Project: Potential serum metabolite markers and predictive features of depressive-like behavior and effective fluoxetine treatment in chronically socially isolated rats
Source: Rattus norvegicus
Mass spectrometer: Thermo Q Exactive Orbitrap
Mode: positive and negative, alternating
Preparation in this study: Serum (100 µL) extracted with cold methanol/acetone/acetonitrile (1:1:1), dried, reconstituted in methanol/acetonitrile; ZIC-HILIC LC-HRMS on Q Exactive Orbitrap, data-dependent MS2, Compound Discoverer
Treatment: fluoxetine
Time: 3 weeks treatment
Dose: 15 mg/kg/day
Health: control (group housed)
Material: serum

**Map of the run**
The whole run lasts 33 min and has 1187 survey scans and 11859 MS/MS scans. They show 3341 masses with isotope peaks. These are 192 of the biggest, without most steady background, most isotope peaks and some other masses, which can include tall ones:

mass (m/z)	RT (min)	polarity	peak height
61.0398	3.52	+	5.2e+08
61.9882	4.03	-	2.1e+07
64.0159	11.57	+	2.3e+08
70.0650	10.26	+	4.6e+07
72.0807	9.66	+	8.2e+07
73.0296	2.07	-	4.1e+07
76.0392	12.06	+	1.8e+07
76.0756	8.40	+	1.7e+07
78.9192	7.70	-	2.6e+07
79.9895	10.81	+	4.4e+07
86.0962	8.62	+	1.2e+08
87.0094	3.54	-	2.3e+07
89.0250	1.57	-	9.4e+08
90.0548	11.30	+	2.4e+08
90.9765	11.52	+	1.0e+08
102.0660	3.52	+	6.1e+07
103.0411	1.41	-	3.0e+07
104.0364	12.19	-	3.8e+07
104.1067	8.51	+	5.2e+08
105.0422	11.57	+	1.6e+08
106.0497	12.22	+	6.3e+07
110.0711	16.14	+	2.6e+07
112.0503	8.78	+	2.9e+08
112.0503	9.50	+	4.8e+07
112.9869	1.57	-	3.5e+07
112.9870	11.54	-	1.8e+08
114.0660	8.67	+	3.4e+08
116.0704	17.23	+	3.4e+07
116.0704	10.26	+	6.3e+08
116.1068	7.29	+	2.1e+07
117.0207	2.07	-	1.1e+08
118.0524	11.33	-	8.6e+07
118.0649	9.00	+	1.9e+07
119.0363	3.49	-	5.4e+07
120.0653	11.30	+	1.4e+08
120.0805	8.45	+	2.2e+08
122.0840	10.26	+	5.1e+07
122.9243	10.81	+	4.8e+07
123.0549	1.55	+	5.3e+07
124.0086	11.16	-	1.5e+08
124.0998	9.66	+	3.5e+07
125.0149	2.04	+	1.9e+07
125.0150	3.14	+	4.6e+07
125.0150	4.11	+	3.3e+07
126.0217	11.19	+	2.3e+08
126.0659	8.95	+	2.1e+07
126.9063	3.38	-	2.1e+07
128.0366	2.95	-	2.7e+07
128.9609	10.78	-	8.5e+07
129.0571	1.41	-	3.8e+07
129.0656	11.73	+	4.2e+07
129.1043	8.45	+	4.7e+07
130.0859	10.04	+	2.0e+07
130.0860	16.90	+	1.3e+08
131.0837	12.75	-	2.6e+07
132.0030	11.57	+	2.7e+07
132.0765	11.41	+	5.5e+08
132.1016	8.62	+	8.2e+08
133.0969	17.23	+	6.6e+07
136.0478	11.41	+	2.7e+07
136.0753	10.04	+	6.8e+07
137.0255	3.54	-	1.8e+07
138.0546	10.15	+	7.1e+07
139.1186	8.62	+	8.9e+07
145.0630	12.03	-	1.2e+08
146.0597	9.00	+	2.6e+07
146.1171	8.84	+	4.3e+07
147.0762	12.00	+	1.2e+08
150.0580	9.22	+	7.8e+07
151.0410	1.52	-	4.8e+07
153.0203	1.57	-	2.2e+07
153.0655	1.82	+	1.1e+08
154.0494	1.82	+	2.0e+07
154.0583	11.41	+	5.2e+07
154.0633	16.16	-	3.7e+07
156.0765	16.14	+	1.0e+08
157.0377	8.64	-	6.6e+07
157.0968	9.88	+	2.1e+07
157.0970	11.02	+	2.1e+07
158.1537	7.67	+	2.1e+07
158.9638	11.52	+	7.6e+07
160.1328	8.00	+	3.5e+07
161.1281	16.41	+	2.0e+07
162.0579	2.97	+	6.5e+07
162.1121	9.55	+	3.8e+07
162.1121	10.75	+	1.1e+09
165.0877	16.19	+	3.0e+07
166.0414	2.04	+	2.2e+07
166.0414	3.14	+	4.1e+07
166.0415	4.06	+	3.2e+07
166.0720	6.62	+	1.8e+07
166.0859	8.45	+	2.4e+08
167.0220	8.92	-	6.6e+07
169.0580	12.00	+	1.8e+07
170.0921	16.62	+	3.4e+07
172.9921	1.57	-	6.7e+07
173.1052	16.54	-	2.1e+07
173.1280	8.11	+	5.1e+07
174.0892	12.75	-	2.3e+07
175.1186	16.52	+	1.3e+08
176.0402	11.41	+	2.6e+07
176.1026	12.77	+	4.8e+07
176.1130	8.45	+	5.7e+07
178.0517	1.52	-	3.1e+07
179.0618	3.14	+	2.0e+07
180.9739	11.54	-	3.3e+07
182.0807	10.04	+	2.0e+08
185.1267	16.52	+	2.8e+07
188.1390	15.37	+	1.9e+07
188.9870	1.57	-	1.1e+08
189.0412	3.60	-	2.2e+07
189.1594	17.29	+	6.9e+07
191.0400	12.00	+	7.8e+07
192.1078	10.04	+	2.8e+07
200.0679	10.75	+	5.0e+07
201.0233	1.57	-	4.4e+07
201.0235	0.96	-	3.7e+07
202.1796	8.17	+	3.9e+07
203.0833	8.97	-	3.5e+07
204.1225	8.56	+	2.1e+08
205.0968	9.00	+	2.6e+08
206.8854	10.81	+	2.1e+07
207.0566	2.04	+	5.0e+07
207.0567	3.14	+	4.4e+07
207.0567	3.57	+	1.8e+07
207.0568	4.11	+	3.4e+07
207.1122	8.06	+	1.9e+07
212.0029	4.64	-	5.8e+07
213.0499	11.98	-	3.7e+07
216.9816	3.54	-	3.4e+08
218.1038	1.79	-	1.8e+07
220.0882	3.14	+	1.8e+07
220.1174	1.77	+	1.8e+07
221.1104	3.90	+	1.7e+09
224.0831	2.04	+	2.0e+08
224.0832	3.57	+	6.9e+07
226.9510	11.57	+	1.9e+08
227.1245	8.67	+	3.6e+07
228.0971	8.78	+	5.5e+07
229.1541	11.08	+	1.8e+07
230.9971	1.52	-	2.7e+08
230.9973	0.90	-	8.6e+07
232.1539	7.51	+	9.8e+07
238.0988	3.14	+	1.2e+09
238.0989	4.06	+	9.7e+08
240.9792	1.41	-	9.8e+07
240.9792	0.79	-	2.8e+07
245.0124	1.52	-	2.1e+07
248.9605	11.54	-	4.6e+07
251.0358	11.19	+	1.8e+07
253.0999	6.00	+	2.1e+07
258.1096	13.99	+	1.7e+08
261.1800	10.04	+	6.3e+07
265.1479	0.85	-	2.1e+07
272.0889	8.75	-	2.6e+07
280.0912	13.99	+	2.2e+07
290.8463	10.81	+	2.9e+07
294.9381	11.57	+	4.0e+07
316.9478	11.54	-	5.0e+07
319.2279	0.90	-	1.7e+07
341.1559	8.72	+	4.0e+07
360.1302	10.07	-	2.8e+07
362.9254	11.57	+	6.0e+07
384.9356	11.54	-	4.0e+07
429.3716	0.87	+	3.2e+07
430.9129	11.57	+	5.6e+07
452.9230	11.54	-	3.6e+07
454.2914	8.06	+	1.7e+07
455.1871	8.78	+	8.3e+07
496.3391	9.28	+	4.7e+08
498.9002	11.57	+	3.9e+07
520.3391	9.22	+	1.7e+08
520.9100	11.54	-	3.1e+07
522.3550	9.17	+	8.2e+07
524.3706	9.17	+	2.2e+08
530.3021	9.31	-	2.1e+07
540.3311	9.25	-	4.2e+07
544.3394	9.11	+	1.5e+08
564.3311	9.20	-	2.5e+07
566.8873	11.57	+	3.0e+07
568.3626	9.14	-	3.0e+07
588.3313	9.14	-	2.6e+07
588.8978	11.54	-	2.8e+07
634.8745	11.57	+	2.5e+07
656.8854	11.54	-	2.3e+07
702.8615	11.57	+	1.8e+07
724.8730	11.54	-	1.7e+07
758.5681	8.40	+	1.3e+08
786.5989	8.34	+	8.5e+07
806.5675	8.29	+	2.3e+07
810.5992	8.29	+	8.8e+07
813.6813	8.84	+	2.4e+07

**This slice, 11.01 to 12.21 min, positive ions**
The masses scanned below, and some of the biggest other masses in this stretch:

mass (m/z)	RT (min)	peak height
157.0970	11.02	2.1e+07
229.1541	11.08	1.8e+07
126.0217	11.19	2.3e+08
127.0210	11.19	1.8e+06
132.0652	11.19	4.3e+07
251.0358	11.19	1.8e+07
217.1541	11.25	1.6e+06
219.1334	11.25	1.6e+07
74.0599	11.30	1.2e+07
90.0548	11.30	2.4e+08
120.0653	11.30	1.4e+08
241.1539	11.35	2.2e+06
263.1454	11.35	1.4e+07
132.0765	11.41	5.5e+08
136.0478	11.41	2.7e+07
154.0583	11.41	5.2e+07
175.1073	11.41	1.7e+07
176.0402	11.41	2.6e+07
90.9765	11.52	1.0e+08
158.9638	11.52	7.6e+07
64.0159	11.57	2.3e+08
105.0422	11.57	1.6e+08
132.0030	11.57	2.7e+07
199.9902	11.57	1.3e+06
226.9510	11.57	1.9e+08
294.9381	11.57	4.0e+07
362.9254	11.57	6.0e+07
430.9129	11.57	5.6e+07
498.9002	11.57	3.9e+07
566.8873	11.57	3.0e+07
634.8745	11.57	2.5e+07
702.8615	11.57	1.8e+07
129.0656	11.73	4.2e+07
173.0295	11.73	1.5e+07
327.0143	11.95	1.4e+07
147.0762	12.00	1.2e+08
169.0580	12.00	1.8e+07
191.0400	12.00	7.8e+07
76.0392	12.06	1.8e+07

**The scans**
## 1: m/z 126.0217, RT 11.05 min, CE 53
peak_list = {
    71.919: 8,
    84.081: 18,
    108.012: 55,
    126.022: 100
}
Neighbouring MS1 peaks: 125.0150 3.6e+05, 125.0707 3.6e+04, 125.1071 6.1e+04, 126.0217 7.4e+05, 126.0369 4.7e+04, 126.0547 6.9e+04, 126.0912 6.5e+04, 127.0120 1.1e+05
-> Tentatively Taurine, NCCS(=O)(=O)O (C2H7NO3S, [M+H]+). (p = 0.63). Likely class: Organic sulfonic acids and derivatives.
Assigned peaks:
m/z 108.012 C2H6NO2S+ (H2O lost)
m/z 126.022 C2H8NO3S+ (precursor)
Chance of each structure for C2H7NO3S [M+H]+:
Taurine, NCCS(=O)(=O)O 63%
something else 37%

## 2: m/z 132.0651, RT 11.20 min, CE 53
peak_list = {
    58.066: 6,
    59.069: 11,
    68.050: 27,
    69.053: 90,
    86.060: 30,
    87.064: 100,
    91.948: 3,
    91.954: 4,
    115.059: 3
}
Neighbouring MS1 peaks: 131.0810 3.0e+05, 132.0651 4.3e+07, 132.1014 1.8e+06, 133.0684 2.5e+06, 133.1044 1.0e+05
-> Ion formula C5H10NO3+; adduct and structure open. Some main peaks are unassigned, so the spectrum may be mixed.

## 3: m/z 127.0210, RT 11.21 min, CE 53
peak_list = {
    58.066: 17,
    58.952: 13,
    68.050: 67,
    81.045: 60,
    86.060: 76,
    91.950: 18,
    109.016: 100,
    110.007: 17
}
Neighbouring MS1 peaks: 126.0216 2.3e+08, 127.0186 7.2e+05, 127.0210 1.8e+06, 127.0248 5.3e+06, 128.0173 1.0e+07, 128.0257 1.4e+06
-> No formula scored well. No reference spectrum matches. The spectrum may be mixed.

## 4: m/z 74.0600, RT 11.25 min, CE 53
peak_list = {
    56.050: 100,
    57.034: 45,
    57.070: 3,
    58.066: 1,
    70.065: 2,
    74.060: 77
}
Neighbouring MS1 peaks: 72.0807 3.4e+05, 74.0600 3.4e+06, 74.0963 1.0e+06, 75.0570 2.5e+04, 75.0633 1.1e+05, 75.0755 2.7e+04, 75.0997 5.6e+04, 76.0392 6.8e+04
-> Ion C3H8NO+, likely [M+H]+ of C3H7NO; structure open. (p = 0.92).
Assigned peaks:
m/z 56.050 C3H6N+ (H2O lost)
m/z 57.034 C3H5O+ (NH3 lost)
m/z 74.060 C3H8NO+ (precursor)
Chance of each structure for C3H7NO [M+H]+:
Aminoacetone, CC(=O)CN 32%
something else 68%

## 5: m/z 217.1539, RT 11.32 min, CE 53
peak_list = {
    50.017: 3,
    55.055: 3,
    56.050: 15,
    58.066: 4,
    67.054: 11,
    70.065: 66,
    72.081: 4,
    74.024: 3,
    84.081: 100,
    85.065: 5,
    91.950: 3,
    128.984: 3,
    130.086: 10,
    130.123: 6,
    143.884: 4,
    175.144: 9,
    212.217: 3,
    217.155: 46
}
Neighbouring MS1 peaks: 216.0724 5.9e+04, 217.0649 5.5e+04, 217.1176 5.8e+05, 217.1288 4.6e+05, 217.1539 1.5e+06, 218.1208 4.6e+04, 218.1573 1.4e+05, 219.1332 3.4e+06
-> Ion C10H21N2O3+, likely [M+H]+ of C10H20N2O3; structure open. (p = 0.86).
Assigned peaks:
m/z 56.050 C3H6N+
m/z 58.066 C3H8N+
m/z 67.054 C5H7+
m/z 70.065 C4H8N+
m/z 84.081 C5H10N+
m/z 85.065 C5H9O+
m/z 130.086 C6H12NO2+ (C4H9NO lost)
m/z 130.123 C7H16NO+ (C3H5NO2 lost)
m/z 175.144 C8H19N2O2+ (C2H2O lost)
m/z 217.155 C10H21N2O3+ (precursor)
Chance of each structure for C10H20N2O3 [M+H]+:
2-amino-6-morpholin-4-ylhexanoic acid, NC(CCCCN1CCOCC1)C(=O)O 16%
something else 84%

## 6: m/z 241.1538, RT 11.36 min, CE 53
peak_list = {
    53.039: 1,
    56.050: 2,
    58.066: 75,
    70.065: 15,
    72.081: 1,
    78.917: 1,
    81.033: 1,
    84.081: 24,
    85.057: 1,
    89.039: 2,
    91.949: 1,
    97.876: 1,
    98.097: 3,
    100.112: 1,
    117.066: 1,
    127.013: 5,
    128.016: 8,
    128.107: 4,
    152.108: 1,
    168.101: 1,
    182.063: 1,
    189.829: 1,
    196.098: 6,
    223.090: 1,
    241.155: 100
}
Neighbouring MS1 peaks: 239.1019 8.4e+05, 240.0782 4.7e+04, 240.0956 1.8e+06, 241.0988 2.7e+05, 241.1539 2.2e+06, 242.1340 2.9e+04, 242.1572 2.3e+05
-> Ion formula C12H21N2O3+; adduct and structure open. (p = 0.98). Likely class: Carboxylic acids and derivatives. This scan alone may not settle the call.
Assigned peaks:
m/z 58.066 C3H8N+
m/z 70.065 C4H8N+
m/z 84.081 C5H10N+
m/z 98.097 C6H12N+
m/z 128.107 C7H14NO+
m/z 196.098 C10H14NO3+ (C2H7N lost)
m/z 241.155 C12H21N2O3+ (precursor)
Chance of each structure for C12H21N2O3 [M]+:
N,N-dimethyl-prolyl-proline, C[N+]1(C)CCCC1C(=O)N1CCCC1C(=O)O 29%
something else 71%

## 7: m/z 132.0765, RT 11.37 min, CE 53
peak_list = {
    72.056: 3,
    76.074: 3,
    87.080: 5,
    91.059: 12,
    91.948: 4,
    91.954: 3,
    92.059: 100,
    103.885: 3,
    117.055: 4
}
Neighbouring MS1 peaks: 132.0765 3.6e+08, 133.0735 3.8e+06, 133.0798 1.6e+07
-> Ion formula C4H10N3O2+; adduct and structure open. This scan alone may not settle the call.

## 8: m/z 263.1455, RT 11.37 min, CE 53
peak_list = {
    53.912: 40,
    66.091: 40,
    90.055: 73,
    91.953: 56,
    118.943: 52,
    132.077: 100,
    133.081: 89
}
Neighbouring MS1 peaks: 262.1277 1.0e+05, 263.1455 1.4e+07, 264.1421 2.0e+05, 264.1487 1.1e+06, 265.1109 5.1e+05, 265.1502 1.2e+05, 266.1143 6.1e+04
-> Ion formula C8H19N6O4+; adduct and structure open. Another ion of the same compound would help confirm this. Some main peaks are unassigned, so the spectrum may be mixed.

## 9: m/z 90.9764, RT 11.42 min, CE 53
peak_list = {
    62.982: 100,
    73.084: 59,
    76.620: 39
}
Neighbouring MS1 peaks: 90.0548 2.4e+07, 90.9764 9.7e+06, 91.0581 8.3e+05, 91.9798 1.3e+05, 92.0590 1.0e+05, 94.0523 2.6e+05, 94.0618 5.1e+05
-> Likely salt cluster ion. This scan alone may not settle the call. (p = 0.78)

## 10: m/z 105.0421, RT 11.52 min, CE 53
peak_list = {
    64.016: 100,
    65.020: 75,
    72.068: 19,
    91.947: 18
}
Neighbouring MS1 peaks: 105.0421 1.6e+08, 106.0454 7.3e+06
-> Tentative composition C4H6N2Na+. This scan alone may not settle the call. Some main peaks are unassigned, so the spectrum may be mixed.

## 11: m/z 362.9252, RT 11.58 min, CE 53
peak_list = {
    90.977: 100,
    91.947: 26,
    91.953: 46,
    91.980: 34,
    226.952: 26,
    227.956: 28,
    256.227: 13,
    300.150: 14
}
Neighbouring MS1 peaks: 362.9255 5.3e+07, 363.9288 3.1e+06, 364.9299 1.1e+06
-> Likely salt cluster ion. (p = 0.80)

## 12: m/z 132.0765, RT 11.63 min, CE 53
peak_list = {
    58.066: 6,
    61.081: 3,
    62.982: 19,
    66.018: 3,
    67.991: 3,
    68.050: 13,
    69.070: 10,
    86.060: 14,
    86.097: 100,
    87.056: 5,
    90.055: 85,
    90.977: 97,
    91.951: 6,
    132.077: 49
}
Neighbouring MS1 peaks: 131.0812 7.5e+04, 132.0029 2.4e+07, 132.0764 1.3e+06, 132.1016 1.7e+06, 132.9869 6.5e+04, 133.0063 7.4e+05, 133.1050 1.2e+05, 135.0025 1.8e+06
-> [M+H]+ of C4H9N3O2, probably Creatine, CN(CC(=O)O)C(=N)N. Some main peaks are unassigned, so the spectrum may be mixed. The spectrum may be mixed.

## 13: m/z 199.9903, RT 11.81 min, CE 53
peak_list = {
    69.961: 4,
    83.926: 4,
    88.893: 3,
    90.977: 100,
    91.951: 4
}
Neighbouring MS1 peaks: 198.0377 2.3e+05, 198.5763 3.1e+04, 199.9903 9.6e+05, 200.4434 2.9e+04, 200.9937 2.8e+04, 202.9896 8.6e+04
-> Likely inorganic or metal-containing ion. (p = 0.65)

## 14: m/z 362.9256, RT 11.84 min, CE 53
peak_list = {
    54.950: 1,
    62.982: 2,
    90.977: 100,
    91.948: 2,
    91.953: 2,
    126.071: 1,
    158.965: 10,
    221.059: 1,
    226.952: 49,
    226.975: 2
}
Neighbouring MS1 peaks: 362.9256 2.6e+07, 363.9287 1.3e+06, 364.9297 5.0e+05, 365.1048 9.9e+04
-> Likely salt cluster ion. (p = 0.80)

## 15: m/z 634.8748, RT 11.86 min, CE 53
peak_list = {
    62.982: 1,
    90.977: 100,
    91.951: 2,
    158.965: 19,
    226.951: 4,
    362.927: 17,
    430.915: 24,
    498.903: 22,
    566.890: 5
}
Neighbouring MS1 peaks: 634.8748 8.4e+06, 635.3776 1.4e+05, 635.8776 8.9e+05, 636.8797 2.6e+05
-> Likely salt cluster ion. (p = 0.80)

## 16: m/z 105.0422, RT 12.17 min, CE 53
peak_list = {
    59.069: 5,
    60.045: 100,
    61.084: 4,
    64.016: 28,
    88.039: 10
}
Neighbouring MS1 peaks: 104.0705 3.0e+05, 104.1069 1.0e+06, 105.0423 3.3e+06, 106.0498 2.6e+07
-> Ion formula C4H6N2Na+; adduct and structure open. Another ion of the same compound would help confirm this. Some main peaks are unassigned, so the spectrum may be mixed.

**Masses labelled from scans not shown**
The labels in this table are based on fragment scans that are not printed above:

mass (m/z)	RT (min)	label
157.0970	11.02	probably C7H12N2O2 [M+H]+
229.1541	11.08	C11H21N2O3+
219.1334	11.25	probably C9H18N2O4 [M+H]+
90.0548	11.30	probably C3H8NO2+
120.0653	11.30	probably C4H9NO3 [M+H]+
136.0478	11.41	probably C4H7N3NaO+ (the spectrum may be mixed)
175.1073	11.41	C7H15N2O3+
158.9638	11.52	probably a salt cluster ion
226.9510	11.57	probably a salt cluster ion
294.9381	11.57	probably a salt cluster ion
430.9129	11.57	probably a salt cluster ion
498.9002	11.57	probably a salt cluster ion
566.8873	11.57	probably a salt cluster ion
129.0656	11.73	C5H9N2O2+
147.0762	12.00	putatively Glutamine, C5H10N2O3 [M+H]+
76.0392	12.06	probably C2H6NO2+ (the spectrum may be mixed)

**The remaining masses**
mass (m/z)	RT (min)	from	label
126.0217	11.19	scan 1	tentatively Taurine, C2H7NO3S [M+H]+
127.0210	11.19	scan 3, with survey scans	probably an isotope peak of 126.0217
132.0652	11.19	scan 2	probably C5H10NO3+ (the spectrum may be mixed)
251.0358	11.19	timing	probably [2M+H]+ of the molecule that gives 126.0217 (tentatively Taurine)
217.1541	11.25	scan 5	probably C10H20N2O3 [M+H]+
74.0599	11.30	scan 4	probably C3H7NO [M+H]+
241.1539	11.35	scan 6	probably C12H21N2O3+
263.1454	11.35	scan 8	probably C8H19N6O4+ (the spectrum may be mixed)
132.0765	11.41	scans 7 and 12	likely Creatine, C4H9N3O2 [M+H]+ (the spectrum may be mixed)
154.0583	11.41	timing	probably [M+Na]+ of the molecule that gives 132.0765 (likely Creatine)
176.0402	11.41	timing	probably [M+2Na-H]+ of the molecule that gives 132.0765 (likely Creatine)
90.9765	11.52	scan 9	probably a salt cluster ion
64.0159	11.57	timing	probably an in-source fragment of the molecule that gives 105.0422 (tentatively C4H6N2Na+)
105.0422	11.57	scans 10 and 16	tentatively C4H6N2Na+ (the spectrum may be mixed)
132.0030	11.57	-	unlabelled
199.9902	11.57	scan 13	probably an inorganic or metal-containing ion
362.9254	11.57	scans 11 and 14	probably a salt cluster ion
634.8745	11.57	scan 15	probably a salt cluster ion
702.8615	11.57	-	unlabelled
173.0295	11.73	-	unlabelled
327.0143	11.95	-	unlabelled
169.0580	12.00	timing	probably [M+Na]+ of the molecule that gives 147.0762 (putatively Glutamine)
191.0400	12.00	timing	probably [M+2Na-H]+ of the molecule that gives 147.0762 (putatively Glutamine)

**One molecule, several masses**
- At 11.19 min, 2 masses probably come from one molecule, tentatively Taurine (C2H7NO3S): 126.0217 [M+H]+ and 251.0358 [2M+H]+.
- At 11.41 min, 3 masses probably come from one molecule, likely Creatine (C4H9N3O2): 132.0765 [M+H]+, 154.0583 [M+Na]+ and 176.0402 [M+2Na-H]+.
- At 12.00 min, 3 masses probably come from one molecule, putatively Glutamine (C5H10N2O3): 147.0762 [M+H]+, 169.0580 [M+Na]+ and 191.0400 [M+2Na-H]+.